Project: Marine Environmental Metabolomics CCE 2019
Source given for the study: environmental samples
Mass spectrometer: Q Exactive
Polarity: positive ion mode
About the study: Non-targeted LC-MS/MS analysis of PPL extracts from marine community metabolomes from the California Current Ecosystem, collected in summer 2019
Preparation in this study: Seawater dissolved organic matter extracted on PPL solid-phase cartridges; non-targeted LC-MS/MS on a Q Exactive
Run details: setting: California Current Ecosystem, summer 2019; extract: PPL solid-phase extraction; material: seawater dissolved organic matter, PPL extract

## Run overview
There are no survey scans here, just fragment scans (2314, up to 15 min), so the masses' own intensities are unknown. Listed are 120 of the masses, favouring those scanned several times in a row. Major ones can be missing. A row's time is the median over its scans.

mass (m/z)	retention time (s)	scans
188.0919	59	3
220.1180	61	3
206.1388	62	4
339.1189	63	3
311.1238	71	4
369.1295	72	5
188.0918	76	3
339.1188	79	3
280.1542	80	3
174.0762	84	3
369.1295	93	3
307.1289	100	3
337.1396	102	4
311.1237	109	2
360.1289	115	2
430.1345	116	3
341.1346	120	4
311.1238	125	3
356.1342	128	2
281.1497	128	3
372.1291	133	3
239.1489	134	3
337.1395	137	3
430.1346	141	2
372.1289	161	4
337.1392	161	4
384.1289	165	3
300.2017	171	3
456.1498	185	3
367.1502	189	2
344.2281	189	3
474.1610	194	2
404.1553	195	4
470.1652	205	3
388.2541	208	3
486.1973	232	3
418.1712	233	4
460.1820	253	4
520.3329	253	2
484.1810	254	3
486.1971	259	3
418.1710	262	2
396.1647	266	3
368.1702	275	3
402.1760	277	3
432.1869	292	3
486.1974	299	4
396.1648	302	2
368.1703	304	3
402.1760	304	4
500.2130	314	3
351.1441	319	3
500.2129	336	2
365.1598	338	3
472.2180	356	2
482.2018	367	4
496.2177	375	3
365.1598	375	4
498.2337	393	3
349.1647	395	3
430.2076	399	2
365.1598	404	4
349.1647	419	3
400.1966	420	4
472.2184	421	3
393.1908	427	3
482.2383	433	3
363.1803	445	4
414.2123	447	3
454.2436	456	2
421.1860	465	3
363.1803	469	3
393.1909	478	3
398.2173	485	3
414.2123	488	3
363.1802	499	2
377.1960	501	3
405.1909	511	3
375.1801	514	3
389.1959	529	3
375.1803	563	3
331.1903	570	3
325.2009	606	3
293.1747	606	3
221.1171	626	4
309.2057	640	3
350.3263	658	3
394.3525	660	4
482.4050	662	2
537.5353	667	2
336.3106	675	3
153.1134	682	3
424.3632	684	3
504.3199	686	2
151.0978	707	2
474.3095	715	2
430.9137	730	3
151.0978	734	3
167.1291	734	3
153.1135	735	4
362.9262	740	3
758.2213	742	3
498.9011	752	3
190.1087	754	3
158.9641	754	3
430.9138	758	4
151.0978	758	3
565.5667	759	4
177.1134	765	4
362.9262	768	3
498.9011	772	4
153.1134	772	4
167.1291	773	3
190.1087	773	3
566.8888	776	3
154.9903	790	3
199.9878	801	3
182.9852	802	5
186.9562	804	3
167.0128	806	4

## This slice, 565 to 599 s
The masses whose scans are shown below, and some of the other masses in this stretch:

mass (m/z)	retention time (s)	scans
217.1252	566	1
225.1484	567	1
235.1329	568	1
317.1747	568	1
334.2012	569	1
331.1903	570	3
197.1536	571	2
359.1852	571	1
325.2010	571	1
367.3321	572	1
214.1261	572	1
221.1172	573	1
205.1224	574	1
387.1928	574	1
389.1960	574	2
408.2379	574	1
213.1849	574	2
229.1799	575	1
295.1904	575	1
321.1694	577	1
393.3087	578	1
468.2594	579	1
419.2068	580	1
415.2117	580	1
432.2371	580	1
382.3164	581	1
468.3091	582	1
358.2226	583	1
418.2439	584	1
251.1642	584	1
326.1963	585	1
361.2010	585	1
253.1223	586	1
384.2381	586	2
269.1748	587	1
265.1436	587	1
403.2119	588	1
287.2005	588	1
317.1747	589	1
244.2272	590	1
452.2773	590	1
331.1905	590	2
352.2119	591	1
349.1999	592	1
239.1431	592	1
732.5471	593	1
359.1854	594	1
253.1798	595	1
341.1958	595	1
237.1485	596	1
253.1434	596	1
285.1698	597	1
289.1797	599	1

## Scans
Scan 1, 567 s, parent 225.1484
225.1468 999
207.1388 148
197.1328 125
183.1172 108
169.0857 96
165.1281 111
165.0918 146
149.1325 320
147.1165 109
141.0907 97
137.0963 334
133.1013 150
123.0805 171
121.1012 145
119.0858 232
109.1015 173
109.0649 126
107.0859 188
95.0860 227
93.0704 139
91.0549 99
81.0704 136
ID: Precursor loses H2O to 207.1388, C4H8 to 169.0857, C2H4O2 to 165.1281. Fragments with one fitting formula: 165.1281 C11H17O+, 165.0918 C10H13O2+, 137.0963 C9H13O+, 133.1013 C10H13+, 123.0805 C8H11O+, 121.1012 C9H13+, 119.0858 C9H11+, 109.1015 C8H13+, 109.0649 C7H9O+, 107.0859 C8H11+, 95.0860 C7H11+, 93.0704 C7H9+, 91.0549 C7H7+, 81.0704 C6H9+.

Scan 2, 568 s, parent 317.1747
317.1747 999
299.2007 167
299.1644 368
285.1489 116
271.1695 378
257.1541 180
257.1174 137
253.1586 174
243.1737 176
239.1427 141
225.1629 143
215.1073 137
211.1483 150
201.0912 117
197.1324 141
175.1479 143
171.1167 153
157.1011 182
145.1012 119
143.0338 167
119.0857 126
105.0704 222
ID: Ion C19H25O4+, likely [M+H]+ of C19H24O4; structure open.
Peak assignments:
- 317.1747 = precursor
- 299.1644 = C19H23O3+ (loss of H2O)
- 285.1489 = C18H21O3+ (loss of CH4O)
- 271.1695 = C18H23O2+ (loss of CH2O2)
- 257.1541 = C17H21O2+ (loss of C2H4O2)
- 257.1174 = C16H17O3+ (loss of C3H8O)
- 253.1586 = C18H21O+ (loss of CH2O2 + H2O)
- 215.1073 = C14H15O2+ (loss of C5H10O2)
- 211.1483 = C16H19+ (loss of C3H6O4)
- 201.0912 = C13H13O2+ (loss of C6H12O2)
- 197.1324 = C15H17+ (loss of C4H8O4)
- 175.1479 = C13H19+ (loss of C6H6O4)
- 171.1167 = C13H15+ (loss of C6H10O4)
- 157.1011 = C12H13+ (loss of C7H12O4)
- 145.1012 = C11H13+ (loss of C8H12O4)
- 143.0338 = C6H7O4+ (loss of C13H18)
- 119.0857 = C9H11+ (loss of C10H14O4)
- 105.0704 = C8H9+

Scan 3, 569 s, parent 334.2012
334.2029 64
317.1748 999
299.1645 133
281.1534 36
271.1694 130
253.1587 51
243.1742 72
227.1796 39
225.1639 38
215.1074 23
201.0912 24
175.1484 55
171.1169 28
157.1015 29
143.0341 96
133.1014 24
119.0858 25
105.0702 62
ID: Elutes with scan 2, and the two masses fit one molecule, C19H24O4, as [M+H]+ there and [M+NH4]+ here. So this ion is probably C19H28NO4+.

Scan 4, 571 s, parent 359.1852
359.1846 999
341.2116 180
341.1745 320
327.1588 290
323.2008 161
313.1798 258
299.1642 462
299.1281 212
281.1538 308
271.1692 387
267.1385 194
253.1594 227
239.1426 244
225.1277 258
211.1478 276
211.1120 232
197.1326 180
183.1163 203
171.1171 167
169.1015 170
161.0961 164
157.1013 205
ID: Composition C21H27O5+; not identified further.
Peak assignments:
- 359.1846 = precursor
- 299.1281 = C18H19O4+ (loss of C3H8O)
- 281.1538 = C19H21O2+ (loss of C2H6O3)
- 271.1692 = C18H23O2+ (loss of C3H4O3)
- 267.1385 = C18H19O2+ (loss of C3H8O3)
- 253.1594 = C18H21O+ (loss of C3H6O4)
- 225.1277 = C16H17O+ (loss of C5H10O4)
- 211.1120 = C15H15O+ (loss of C6H12O4)
- 197.1326 = C15H17+ (loss of C6H10O5)
- 171.1171 = C13H15+ (loss of C8H12O5)
- 169.1015 = C13H13+ (loss of C8H14O5)
- 161.0961 = C11H13O+ (loss of C10H14O4)
- 157.1013 = C12H13+

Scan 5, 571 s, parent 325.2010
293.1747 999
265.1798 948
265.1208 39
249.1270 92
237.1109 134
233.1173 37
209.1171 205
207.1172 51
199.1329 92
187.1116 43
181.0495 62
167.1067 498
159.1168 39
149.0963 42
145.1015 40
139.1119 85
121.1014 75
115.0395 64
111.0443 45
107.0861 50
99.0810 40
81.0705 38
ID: Ion C18H29O5+, likely [M+H]+ of C18H28O5; structure open.
Peak assignments:
- 265.1798 = C16H25O3+ (loss of C2H4O2)
- 209.1171 = C12H17O3+ (loss of C6H12O2)
- 207.1172 = C16H15+
- 199.1329 = C11H19O3+ (loss of C7H10O2)
- 181.0495 = C9H9O4+ (loss of C9H20O)
- 167.1067 = C10H15O2+ (loss of C8H14O3)
- 149.0963 = C10H13O+ (loss of C8H16O4)
- 145.1015 = C11H13+ (loss of C7H16O5)
- 139.1119 = C9H15O+ (loss of C9H14O4)
- 121.1014 = C9H13+
- 115.0395 = C5H7O3+
- 111.0443 = C6H7O2+
- 107.0861 = C8H11+
- 99.0810 = C6H11O+

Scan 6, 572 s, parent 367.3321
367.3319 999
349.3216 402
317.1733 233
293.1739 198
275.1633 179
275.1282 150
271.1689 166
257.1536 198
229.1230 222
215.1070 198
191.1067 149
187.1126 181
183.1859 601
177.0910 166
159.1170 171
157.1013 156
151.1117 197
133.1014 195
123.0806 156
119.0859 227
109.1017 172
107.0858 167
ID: [M+H]+ of C22H42N2O2, probably 1,13-diazacyclotetracosane-2,14-dione, O=C1CCCCCCCCCCNC(=O)CCCCCCCCCCN1. This scan alone may not settle the call.
Peak assignments:
- 367.3319 = precursor
- 349.3216 = C22H41N2O+ (loss of H2O)
- 191.1067 = C12H15O2+
- 187.1126 = C13H15O+
- 183.1859 = C11H23N2+ (loss of C11H20O2)
- 177.0910 = C11H13O2+
- 159.1170 = C12H15+
- 157.1013 = C12H13+
- 151.1117 = C10H15O+
- 133.1014 = C10H13+
- 123.0806 = C8H11O+
- 119.0859 = C9H11+
- 109.1017 = C8H13+
- 107.0858 = C8H11+
Structure candidates for C22H42N2O2 [M+H]+, most likely first:
- 1,13-diazacyclotetracosane-2,14-dione, O=C1CCCCCCCCCCNC(=O)CCCCCCCCCCN1 0.72
- other 0.28

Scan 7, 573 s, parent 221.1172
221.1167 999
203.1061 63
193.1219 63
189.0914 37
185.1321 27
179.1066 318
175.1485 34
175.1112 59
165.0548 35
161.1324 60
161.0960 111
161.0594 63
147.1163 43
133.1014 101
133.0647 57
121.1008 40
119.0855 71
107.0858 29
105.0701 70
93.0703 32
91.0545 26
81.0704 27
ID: Ion C13H17O3+, likely [M+H]+ of C13H16O3; structure open.
Peak assignments:
- 221.1167 = precursor
- 189.0914 = C12H13O2+ (loss of CH4O)
- 179.1066 = C11H15O2+ (loss of C2H2O)
- 165.0548 = C9H9O3+ (loss of C4H8)
- 161.0960 = C11H13O+ (loss of C2H4O2)
- 161.0594 = C10H9O2+ (loss of C3H8O)
- 133.1014 = C10H13+ (loss of C3H4O3)
- 133.0647 = C9H9O+ (loss of C4H8O2)
- 121.1008 = C9H13+ (loss of C4H4O3)
- 119.0855 = C9H11+ (loss of C4H6O3)
- 107.0858 = C8H11+ (loss of C5H6O3)
- 105.0701 = C8H9+ (loss of C5H8O3)
- 93.0703 = C7H9+ (loss of C6H8O3)
- 91.0545 = C7H7+ (loss of C6H10O3)
- 81.0704 = C6H9+ (loss of C7H8O3)
Structure candidates for C13H16O3 [M+H]+, most likely first:
- CC(=O)C=CC12OC1(C)C=CC(=O)C2(C)C 0.10
- other 0.90

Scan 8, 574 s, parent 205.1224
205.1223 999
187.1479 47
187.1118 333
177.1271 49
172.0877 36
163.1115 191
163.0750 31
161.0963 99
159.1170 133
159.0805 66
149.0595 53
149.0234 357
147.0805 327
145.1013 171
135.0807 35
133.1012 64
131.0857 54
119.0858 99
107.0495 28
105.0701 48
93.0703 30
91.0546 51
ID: Composition C13H17O2+; not identified further.
Peak assignments:
- 205.1223 = precursor
- 187.1118 = C13H15O+ (loss of H2O)
- 177.1271 = C12H17O+ (loss of CO)
- 163.1115 = C11H15O+ (loss of C2H2O)
- 163.0750 = C10H11O2+ (loss of C3H6)
- 161.0963 = C11H13O+ (loss of C2H4O)
- 159.1170 = C12H15+ (loss of CH2O2)
- 159.0805 = C11H11O+ (loss of C2H6O)
- 149.0595 = C9H9O2+ (loss of C4H8)
- 147.0805 = C10H11O+ (loss of C3H6O)
- 145.1013 = C11H13+ (loss of C2H4O2)
- 135.0807 = C9H11O+ (loss of C4H6O)
- 133.1012 = C10H13+ (loss of C3H4O2)
- 131.0857 = C10H11+ (loss of C3H6O2)
- 119.0858 = C9H11+ (loss of C4H6O2)
- 107.0495 = C7H7O+ (loss of C6H10O)
- 105.0701 = C8H9+ (loss of C5H8O2)
- 93.0703 = C7H9+ (loss of C6H8O2)
- 91.0546 = C7H7+ (loss of C6H10O2)

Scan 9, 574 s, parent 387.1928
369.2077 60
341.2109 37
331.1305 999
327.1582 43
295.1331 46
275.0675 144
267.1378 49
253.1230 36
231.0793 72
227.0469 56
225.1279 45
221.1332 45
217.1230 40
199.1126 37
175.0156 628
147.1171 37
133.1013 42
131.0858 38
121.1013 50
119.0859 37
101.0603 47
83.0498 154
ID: Ion formula probably C21H27N2O5+.
Peak assignments:
- 331.1305 = C17H19N2O5+ (loss of C4H8)
- 295.1331 = C19H19O3+ (loss of C2H8N2O2)
- 275.0675 = C13H11N2O5+ (loss of C8H16)
- 225.1279 = C16H17O+ (loss of C5H10N2O4)
- 221.1332 = C17H17+ (loss of C4H10N2O5)
- 133.1013 = C10H13+
- 121.1013 = C9H13+
- 101.0603 = C5H9O2+
- 83.0498 = C5H7O+

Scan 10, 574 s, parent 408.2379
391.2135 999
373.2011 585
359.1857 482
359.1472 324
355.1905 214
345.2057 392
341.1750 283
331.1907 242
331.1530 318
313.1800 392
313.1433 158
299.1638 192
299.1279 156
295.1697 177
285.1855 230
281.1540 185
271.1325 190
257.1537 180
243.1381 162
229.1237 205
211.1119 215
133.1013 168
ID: Tentatively COc1c(C(C)C)c(O)c(O)c2c1C(OC)C1OC(=O)C23CCCC(C)(C)C13 or a related isomer (C22H30O6, [M+NH4]+).
Peak assignments:
- 391.2135 = C22H31O6+ (loss of NH3)
- 373.2011 = C22H29O5+ (loss of H2O + NH3)
- 359.1857 = C21H27O5+
- 341.1750 = C21H25O4+
- 331.1907 = C20H27O4+ (loss of C2H7NO2)
- 313.1800 = C20H25O3+
- 295.1697 = C20H23O2+
- 285.1855 = C19H25O2+ (loss of C3H9NO4)
- 281.1540 = C19H21O2+
- 257.1537 = C17H21O2+ (loss of C5H13NO4)
- 243.1381 = C16H19O2+ (loss of C6H15NO4)
- 229.1237 = C15H17O2+ (loss of C7H17NO4)
- 211.1119 = C15H15O+
- 133.1013 = C10H13+

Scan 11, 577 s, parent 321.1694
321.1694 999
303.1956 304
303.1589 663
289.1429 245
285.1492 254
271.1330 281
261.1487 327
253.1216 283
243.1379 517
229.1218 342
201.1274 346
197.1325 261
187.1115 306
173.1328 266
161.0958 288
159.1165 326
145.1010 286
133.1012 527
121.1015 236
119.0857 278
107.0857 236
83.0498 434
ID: Ion C18H25O5+, likely [M+H]+ of C18H24O5; structure open.
Peak assignments:
- 321.1694 = precursor
- 285.1492 = C18H21O3+ (loss of 2 H2O)
- 271.1330 = C17H19O3+
- 261.1487 = C16H21O3+ (loss of C2H4O2)
- 243.1379 = C16H19O2+ (loss of C2H6O3)
- 201.1274 = C14H17O+ (loss of C4H8O4)
- 197.1325 = C15H17+ (loss of C3H8O5)
- 187.1115 = C13H15O+ (loss of C5H10O4)
- 173.1328 = C13H17+ (loss of C5H8O5)
- 161.0958 = C11H13O+ (loss of C7H12O4)
- 159.1165 = C12H15+ (loss of C6H10O5)
- 145.1010 = C11H13+ (loss of C7H12O5)
- 133.1012 = C10H13+ (loss of C8H12O5)
- 121.1015 = C9H13+
- 119.0857 = C9H11+
- 107.0857 = C8H11+
- 83.0498 = C5H7O+

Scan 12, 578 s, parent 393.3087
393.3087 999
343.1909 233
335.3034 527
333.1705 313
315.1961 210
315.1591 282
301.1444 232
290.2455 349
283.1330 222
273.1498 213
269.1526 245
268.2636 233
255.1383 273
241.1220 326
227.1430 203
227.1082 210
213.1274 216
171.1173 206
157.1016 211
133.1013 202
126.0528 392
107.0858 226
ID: Ion formula probably C21H42N2NaO3+. This scan alone may not settle the call.

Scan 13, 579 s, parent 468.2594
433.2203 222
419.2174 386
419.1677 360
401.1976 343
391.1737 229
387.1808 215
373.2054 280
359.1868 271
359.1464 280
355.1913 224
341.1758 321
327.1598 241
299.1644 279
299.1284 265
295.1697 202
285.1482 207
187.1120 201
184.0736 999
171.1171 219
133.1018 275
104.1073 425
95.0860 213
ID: Fragments with one fitting formula: 171.1171 C13H15+, 133.1018 C10H13+, 104.1073 C5H14NO+, 95.0860 C7H11+.

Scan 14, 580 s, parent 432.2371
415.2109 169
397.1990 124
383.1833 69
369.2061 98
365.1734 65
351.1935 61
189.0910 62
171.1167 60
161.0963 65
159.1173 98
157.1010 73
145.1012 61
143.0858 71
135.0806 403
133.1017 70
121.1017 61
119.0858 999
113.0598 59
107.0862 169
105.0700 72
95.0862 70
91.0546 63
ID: Ion formula probably C24H34NO6+. This ion alone may not settle the call.
Peak assignments:
- 189.0910 = C12H13O2+
- 171.1167 = C13H15+
- 161.0963 = C11H13O+
- 159.1173 = C12H15+
- 157.1010 = C12H13+
- 145.1012 = C11H13+
- 143.0858 = C11H11+
- 135.0806 = C9H11O+
- 133.1017 = C10H13+
- 121.1017 = C9H13+
- 119.0858 = C9H11+
- 113.0598 = C6H9O2+
- 107.0862 = C8H11+
- 105.0700 = C8H9+
- 95.0862 = C7H11+
- 91.0546 = C7H7+

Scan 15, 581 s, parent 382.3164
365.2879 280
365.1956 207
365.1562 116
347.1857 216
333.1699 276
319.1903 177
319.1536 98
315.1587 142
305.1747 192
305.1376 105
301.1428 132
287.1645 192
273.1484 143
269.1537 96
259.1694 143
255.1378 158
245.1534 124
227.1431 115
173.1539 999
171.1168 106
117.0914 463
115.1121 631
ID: Composition C19H44NO6+; not identified further. This scan alone may not settle the call.

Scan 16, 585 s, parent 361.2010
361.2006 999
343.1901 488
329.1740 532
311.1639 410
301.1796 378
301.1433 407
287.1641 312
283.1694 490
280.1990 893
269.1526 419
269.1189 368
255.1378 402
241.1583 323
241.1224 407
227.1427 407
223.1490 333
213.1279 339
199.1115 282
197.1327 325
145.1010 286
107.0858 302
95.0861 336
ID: Composition C21H29O5+; not identified further.
Peak assignments:
- 361.2006 = precursor
- 283.1694 = C19H23O2+ (loss of C2H6O3)
- 241.1224 = C16H17O2+ (loss of C5H12O3)
- 223.1490 = C17H19+ (loss of C4H10O5)
- 213.1279 = C15H17O+ (loss of C6H12O4)
- 199.1115 = C14H15O+ (loss of C7H14O4)
- 197.1327 = C15H17+ (loss of C6H12O5)
- 145.1010 = C11H13+
- 107.0858 = C8H11+
- 95.0861 = C7H11+

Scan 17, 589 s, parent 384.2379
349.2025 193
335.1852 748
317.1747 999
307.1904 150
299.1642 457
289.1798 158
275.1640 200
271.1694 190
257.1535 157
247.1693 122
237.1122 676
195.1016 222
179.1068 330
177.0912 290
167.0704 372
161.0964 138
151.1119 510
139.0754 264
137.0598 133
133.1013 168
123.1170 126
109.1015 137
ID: Ion C20H34NO6+, likely [M+NH4]+ of C20H30O6; structure open.
Peak assignments:
- 349.2025 = C20H29O5+ (loss of H2O + NH3)
- 289.1798 = C18H25O3+
- 271.1694 = C18H23O2+
- 247.1693 = C16H23O2+ (loss of C4H11NO4)
- 237.1122 = C13H17O4+ (loss of C7H17NO2)
- 195.1016 = C11H15O3+ (loss of C9H19NO3)
- 179.1068 = C11H15O2+
- 177.0912 = C11H13O2+
- 167.0704 = C9H11O3+
- 161.0964 = C11H13O+
- 151.1119 = C10H15O+
- 139.0754 = C8H11O2+
- 137.0598 = C8H9O2+
- 133.1013 = C10H13+
- 123.1170 = C9H15+
- 109.1015 = C8H13+

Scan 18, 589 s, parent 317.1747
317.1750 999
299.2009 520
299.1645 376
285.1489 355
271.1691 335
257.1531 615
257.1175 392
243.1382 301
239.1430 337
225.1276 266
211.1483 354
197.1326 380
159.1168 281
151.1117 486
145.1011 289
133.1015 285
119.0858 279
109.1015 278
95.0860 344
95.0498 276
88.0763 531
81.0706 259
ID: Composition C19H25O4+; not identified further.
Peak assignments:
- 317.1750 = precursor
- 299.1645 = C19H23O3+ (loss of H2O)
- 285.1489 = C18H21O3+ (loss of CH4O)
- 257.1175 = C16H17O3+ (loss of C3H8O)
- 243.1382 = C16H19O2+ (loss of C3H6O2)
- 239.1430 = C17H19O+ (loss of C2H6O3)
- 225.1276 = C16H17O+ (loss of C3H8O3)
- 211.1483 = C16H19+ (loss of C3H6O4)
- 197.1326 = C15H17+ (loss of C4H8O4)
- 159.1168 = C12H15+ (loss of C7H10O4)
- 151.1117 = C10H15O+ (loss of C9H10O3)
- 145.1011 = C11H13+ (loss of C8H12O4)
- 133.1015 = C10H13+ (loss of C9H12O4)
- 119.0858 = C9H11+ (loss of C10H14O4)
- 109.1015 = C8H13+
- 95.0860 = C7H11+
- 95.0498 = C6H7O+
- 81.0706 = C6H9+

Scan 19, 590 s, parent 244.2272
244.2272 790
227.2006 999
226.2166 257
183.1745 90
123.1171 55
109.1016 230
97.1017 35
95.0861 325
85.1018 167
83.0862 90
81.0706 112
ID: Tentatively N-lauroylethanolamine, CCCCCCCCCCCC(=O)NCCO or a related isomer (C14H29NO2, [M+H]+). Likely class: Organonitrogen compounds.
Peak assignments:
- 244.2272 = precursor
- 227.2006 = C14H27O2+ (loss of NH3)
- 226.2166 = C14H28NO+ (loss of H2O)
- 183.1745 = C12H23O+ (loss of C2H7NO)
- 123.1171 = C9H15+
- 109.1016 = C8H13+
- 95.0861 = C7H11+
- 85.1018 = C6H13+ (loss of C8H17NO2)
- 83.0862 = C6H11+ (loss of C8H19NO2)
- 81.0706 = C6H9+

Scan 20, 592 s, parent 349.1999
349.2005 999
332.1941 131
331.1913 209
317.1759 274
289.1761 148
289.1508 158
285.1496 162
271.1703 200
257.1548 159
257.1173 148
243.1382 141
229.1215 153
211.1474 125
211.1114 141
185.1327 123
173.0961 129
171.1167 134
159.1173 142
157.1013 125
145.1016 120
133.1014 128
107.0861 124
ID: Ion C20H29O5+, likely [M+H]+ of C20H28O5; structure open.
Peak assignments:
- 349.2005 = precursor
- 331.1913 = C20H27O4+ (loss of H2O)
- 317.1759 = C19H25O4+ (loss of CH4O)
- 285.1496 = C18H21O3+
- 271.1703 = C18H23O2+ (loss of C2H6O3)
- 257.1548 = C17H21O2+ (loss of C3H8O3)
- 243.1382 = C16H19O2+ (loss of C4H10O3)
- 185.1327 = C14H17+ (loss of C6H12O5)
- 173.0961 = C12H13O+ (loss of C8H16O4)
- 171.1167 = C13H15+ (loss of C7H14O5)
- 159.1173 = C12H15+ (loss of C8H14O5)
- 157.1013 = C12H13+ (loss of C8H16O5)
- 145.1016 = C11H13+
- 133.1014 = C10H13+
- 107.0861 = C8H11+

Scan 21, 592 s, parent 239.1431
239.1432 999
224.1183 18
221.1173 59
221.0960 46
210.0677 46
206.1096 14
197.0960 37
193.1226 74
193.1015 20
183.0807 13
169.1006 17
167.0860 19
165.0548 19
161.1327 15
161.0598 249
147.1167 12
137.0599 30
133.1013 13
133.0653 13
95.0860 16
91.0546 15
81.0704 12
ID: Ion formula probably C17H19O+. This scan alone may not settle the call.

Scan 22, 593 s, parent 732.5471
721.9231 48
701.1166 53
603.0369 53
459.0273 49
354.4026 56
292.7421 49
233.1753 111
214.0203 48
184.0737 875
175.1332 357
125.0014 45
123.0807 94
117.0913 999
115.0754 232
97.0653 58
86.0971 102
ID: Fragments with one fitting formula: 123.0807 C8H11O+, 117.0913 C6H13O2+, 115.0754 C6H11O2+, 97.0653 C6H9O+, 86.0971 C5H12N+.

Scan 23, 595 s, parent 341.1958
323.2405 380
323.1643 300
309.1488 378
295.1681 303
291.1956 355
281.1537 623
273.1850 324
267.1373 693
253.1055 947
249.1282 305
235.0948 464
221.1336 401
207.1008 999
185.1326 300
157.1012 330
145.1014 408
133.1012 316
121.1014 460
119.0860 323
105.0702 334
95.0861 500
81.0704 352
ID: Ion formula probably C18H29O6+.
Peak assignments:
- 221.1336 = C17H17+
- 185.1326 = C14H17+
- 157.1012 = C12H13+
- 145.1014 = C11H13+ (loss of C7H16O6)
- 133.1012 = C10H13+
- 121.1014 = C9H13+
- 119.0860 = C9H11+
- 105.0702 = C8H9+
- 95.0861 = C7H11+
- 81.0704 = C6H9+

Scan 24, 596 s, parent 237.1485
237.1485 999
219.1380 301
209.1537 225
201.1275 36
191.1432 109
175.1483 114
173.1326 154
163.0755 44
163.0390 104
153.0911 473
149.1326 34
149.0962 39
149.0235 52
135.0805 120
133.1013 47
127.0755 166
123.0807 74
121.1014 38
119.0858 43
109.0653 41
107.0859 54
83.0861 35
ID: Ion C14H21O3+, likely [M+H]+ of C14H20O3; structure open.
Peak assignments:
- 237.1485 = precursor
- 219.1380 = C14H19O2+ (loss of H2O)
- 209.1537 = C13H21O2+ (loss of CO)
- 201.1275 = C14H17O+ (loss of 2 H2O)
- 191.1432 = C13H19O+ (loss of CH2O2)
- 175.1483 = C13H19+ (loss of CH2O3)
- 173.1326 = C13H17+ (loss of CH2O2 + H2O)
- 163.0755 = C10H11O2+ (loss of C4H10O)
- 153.0911 = C9H13O2+ (loss of C5H8O)
- 149.1326 = C11H17+ (loss of C3H4O3)
- 149.0962 = C10H13O+ (loss of C4H8O2)
- 135.0805 = C9H11O+ (loss of C5H10O2)
- 133.1013 = C10H13+ (loss of C4H8O3)
- 127.0755 = C7H11O2+ (loss of C7H10O)
- 123.0807 = C8H11O+ (loss of C6H10O2)
- 121.1014 = C9H13+ (loss of C5H8O3)
- 119.0858 = C9H11+ (loss of C5H10O3)
- 109.0653 = C7H9O+ (loss of C7H12O2)
- 107.0859 = C8H11+ (loss of C6H10O3)
- 83.0861 = C6H11+ (loss of C8H10O3)

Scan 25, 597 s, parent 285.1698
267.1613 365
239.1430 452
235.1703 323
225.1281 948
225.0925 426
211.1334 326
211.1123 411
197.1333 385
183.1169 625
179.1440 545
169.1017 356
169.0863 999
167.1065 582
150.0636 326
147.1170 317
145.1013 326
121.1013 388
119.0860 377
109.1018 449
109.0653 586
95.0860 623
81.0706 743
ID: Ion C15H25O5+, likely [M+H]+ of C15H24O5; structure open.
Peak assignments:
- 211.1334 = C12H19O3+ (loss of C3H6O2)
- 183.1169 = C14H15+
- 179.1440 = C12H19O+ (loss of C3H6O4)
- 169.1017 = C13H13+
- 169.0863 = C9H13O3+ (loss of C6H12O2)
- 167.1065 = C10H15O2+ (loss of C5H10O3)
- 147.1170 = C11H15+ (loss of C4H10O5)
- 145.1013 = C11H13+
- 121.1013 = C9H13+ (loss of C6H12O5)
- 119.0860 = C9H11+ (loss of C6H14O5)
- 109.1018 = C8H13+ (loss of C7H12O5)
- 109.0653 = C7H9O+ (loss of C8H16O4)
- 95.0860 = C7H11+ (loss of C8H14O5)
- 81.0706 = C6H9+

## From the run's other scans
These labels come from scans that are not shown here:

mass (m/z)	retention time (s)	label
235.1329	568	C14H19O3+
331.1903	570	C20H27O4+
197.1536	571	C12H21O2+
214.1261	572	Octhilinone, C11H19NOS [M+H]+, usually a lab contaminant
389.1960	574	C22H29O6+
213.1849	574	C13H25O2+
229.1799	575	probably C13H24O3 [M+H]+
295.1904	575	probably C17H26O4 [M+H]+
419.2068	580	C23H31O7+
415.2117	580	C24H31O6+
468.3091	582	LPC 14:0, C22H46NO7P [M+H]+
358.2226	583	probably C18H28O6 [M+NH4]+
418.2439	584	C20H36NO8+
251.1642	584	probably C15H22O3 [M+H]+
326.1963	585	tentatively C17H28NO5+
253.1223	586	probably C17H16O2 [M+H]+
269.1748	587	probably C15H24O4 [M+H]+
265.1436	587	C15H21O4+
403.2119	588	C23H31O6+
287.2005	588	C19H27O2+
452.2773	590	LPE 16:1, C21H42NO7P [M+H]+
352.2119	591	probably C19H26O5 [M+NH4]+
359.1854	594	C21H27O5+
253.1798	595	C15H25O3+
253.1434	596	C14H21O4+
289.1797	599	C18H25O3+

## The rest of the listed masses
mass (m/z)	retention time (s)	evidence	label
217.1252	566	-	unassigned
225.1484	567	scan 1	unassigned
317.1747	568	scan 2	probably C19H24O4 [M+H]+
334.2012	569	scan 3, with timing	probably [M+NH4]+ of the molecule that gives 317.1747 (C19H24O4)
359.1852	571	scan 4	C21H27O5+
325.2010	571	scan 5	probably C18H28O5 [M+H]+
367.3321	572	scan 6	likely 1,13-diazacyclotetracosane-2,14-dione, C22H42N2O2 [M+H]+, usually a lab contaminant
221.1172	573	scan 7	probably C13H16O3 [M+H]+
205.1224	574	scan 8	C13H17O2+
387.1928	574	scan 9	tentatively C21H27N2O5+
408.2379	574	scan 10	tentatively COc1c(C(C)C)c(O)c(O)c2c1C(OC)C1OC(=O)C23CCCC(C)(C)C13 or an isomer, C22H30O6 [M+NH4]+
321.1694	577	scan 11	probably C18H24O5 [M+H]+
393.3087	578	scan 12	tentatively C21H42N2NaO3+
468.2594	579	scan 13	unassigned
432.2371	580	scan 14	tentatively C24H34NO6+
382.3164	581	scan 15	probably C19H44NO6+
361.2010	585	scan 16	C21H29O5+
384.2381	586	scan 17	probably C20H30O6 [M+NH4]+
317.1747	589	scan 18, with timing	probably [M+H-H2O]+ of the molecule that gives 352.2119 (C19H26O5)
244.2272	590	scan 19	tentatively N-lauroylethanolamine or an isomer, C14H29NO2 [M+H]+
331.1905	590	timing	probably [M+H-H2O]+ of the molecule that gives 349.1999 (C20H28O5)
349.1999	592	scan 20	probably C20H28O5 [M+H]+
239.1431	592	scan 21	tentatively C17H19O+
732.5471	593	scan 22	unassigned
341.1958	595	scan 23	tentatively C18H29O6+
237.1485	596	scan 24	probably C14H20O3 [M+H]+
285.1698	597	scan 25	probably C15H24O5 [M+H]+

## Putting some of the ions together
- At 568 s, 2 masses probably come from one molecule, C19H24O4: 317.1747 [M+H]+ and 334.2012 [M+NH4]+.
- At 591 s, 2 masses probably come from one molecule, C19H26O5: 352.2119 [M+NH4]+ and 317.1747 [M+H-H2O]+.
- At 592 s, 2 masses probably come from one molecule, C20H28O5: 349.1999 [M+H]+ and 331.1905 [M+H-H2O]+.